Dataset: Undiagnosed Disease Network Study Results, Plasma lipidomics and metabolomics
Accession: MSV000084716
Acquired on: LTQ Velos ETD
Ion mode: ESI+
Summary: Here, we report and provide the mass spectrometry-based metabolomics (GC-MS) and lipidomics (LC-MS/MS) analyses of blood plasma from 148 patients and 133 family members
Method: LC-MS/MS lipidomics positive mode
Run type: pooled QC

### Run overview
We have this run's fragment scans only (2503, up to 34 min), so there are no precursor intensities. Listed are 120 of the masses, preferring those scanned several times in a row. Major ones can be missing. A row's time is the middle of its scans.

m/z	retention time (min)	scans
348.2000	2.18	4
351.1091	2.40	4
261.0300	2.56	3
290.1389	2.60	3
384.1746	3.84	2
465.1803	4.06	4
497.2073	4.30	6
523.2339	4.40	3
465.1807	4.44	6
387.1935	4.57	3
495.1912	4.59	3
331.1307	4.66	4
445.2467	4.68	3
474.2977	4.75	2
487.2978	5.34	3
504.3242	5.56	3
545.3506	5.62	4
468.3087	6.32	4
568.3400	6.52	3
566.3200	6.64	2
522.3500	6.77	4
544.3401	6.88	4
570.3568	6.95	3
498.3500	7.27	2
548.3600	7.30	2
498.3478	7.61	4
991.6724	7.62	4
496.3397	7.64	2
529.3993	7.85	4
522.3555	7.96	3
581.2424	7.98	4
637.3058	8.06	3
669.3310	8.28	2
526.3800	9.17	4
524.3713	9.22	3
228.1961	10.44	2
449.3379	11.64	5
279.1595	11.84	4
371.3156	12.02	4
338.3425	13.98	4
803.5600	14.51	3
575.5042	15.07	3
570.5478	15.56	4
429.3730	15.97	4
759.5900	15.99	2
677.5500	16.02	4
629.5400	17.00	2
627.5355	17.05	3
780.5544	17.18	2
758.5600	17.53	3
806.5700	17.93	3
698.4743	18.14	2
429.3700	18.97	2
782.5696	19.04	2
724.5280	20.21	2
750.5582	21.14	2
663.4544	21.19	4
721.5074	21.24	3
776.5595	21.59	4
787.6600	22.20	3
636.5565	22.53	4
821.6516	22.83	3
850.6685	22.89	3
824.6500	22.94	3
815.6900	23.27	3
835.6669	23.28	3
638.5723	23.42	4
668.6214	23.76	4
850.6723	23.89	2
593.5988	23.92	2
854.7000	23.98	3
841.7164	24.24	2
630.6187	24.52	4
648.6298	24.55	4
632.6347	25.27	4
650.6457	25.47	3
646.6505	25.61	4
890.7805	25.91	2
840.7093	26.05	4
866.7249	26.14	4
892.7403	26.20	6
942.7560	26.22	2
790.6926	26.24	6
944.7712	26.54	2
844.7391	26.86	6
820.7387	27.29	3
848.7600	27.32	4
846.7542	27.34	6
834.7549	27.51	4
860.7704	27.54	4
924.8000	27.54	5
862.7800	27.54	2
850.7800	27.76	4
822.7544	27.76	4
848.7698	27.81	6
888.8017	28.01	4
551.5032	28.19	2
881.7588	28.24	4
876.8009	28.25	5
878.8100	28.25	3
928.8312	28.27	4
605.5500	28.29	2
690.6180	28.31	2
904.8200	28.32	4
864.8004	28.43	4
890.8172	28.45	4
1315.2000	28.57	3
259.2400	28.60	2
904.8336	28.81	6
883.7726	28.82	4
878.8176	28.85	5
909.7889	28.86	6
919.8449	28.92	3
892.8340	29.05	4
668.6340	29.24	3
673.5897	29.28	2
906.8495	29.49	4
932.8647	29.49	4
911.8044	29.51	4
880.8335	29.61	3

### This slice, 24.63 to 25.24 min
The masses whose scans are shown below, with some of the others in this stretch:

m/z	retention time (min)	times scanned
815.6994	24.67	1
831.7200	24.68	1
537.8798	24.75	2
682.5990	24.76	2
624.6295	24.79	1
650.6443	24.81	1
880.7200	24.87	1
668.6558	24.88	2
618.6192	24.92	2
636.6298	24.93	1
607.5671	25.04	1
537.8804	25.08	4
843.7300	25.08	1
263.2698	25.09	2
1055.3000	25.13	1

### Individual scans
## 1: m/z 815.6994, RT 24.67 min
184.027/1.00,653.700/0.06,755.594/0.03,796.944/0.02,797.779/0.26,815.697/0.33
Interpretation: Tentative composition C47H96N2O6P+.

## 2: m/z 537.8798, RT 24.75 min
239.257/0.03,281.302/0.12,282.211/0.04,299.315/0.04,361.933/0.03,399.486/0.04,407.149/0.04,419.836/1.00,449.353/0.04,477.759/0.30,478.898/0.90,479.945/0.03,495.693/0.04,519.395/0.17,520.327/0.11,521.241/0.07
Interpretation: Likely inorganic or metal-containing ion. A better scan would help confirm this.

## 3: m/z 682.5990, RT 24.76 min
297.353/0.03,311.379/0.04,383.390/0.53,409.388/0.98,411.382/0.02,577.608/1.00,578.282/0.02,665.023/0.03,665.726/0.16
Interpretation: Ion formula C41H80NO6+; adduct and structure open. A better scan would help confirm this.

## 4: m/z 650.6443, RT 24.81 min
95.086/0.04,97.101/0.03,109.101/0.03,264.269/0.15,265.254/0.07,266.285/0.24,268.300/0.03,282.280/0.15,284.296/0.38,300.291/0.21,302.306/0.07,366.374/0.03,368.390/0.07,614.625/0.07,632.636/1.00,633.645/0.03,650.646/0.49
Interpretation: Assigned product ions: 632.636 C42H82NO2+, 300.291 C18H38NO2+, 284.296 C18H38NO+, 266.285 C18H36N+. Ion formula C42H84NO3+; adduct and structure open.

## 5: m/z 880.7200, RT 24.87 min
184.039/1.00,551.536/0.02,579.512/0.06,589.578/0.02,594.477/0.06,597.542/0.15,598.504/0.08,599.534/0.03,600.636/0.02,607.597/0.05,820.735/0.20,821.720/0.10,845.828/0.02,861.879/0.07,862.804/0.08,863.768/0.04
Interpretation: Likely the lipid PC O-44:4 (C52H98NO7P, [M+H]+). A better scan would help confirm this.

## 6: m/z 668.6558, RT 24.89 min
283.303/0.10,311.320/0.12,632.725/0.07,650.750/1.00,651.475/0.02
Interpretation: Ion formula C42H86NO4+; adduct and structure open. A better scan would help confirm this. Much of the strong signal is not assigned to this ion.

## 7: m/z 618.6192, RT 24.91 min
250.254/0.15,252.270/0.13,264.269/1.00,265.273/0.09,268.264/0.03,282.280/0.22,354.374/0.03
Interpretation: Assigned product ions: 282.280 C18H36NO+, 264.269 C18H34N+, 250.254 C17H32N+. Level 3: Cer 18:1;O2/23:0 | C41H81NO3 | [M+H-H2O]+. Double-bond positions are not determined.

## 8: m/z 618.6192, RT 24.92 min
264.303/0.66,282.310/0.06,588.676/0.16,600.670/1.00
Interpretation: Likely inorganic or metal-containing ion.

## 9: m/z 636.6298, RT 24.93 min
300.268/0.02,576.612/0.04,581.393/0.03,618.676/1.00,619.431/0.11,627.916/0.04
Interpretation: Ion formula C41H82NO3+; adduct and structure open. A better scan would help confirm this. Much of the strong signal is not assigned to this ion.

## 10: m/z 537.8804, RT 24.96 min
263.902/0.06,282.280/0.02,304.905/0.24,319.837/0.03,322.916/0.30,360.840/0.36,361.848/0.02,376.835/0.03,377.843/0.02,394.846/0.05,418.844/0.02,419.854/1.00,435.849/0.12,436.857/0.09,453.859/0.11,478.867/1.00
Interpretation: Likely inorganic or metal-containing ion.

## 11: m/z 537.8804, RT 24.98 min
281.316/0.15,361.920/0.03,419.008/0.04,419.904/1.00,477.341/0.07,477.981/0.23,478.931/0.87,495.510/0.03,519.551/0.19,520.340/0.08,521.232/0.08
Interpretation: Likely inorganic or metal-containing ion. A better scan would help confirm this.

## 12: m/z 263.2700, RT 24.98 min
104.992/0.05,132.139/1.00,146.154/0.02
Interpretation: Tentative composition C14H35N2O2+.

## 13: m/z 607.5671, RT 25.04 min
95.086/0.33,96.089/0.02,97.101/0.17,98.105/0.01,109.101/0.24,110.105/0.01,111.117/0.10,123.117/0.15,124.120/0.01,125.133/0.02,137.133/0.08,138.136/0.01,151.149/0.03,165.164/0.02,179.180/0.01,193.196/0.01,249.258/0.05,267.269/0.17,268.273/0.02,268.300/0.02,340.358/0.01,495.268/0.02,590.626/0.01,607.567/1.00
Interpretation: Fragments: 267.269 C18H35O+, 123.117 C9H15+, 111.117 C8H15+, 109.101 C8H13+, 97.101 C7H13+, 95.086 C7H11+. Ion formula C39H75O4+; adduct and structure open.

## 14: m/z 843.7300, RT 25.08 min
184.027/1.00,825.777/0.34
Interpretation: Ion formula C49H100N2O6P+; adduct and structure open. A better scan would help confirm this.

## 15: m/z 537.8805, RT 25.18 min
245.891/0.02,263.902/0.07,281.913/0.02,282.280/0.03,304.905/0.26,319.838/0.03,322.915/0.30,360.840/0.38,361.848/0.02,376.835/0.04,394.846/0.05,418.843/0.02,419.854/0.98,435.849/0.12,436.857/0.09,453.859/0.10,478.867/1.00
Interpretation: Likely inorganic or metal-containing ion.

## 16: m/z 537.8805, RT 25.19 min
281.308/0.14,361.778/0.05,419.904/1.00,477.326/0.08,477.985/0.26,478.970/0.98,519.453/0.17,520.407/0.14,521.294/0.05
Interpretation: Likely inorganic or metal-containing ion. A better scan would help confirm this.

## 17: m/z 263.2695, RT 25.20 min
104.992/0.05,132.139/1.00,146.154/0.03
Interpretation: Tentative composition C14H35N2O2+.

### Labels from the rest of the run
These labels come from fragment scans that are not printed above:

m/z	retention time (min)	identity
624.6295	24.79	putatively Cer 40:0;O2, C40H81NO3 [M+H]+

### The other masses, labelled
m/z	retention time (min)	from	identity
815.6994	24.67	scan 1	tentatively C47H96N2O6P+
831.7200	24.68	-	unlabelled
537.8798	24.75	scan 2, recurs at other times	probably an inorganic or metal-containing ion (perhaps background, or a peak's tail)
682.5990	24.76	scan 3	probably C41H80NO6+
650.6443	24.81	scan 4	C42H84NO3+
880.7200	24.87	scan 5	likely PC O-44:4, C52H98NO7P [M+H]+
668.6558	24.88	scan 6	probably C42H86NO4+ (the spectrum may be mixed)
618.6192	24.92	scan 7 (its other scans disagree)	Cer 18:1;O2/23:0, C41H81NO3 [M+H-H2O]+
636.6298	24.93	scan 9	probably C41H82NO3+ (the spectrum may be mixed)
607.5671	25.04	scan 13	C39H75O4+
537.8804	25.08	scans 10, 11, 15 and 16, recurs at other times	probably an inorganic or metal-containing ion (perhaps background, or a peak's tail)
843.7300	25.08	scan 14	probably C49H100N2O6P+
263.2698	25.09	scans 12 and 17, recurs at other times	tentatively C14H35N2O2+ (perhaps background, or a peak's tail)
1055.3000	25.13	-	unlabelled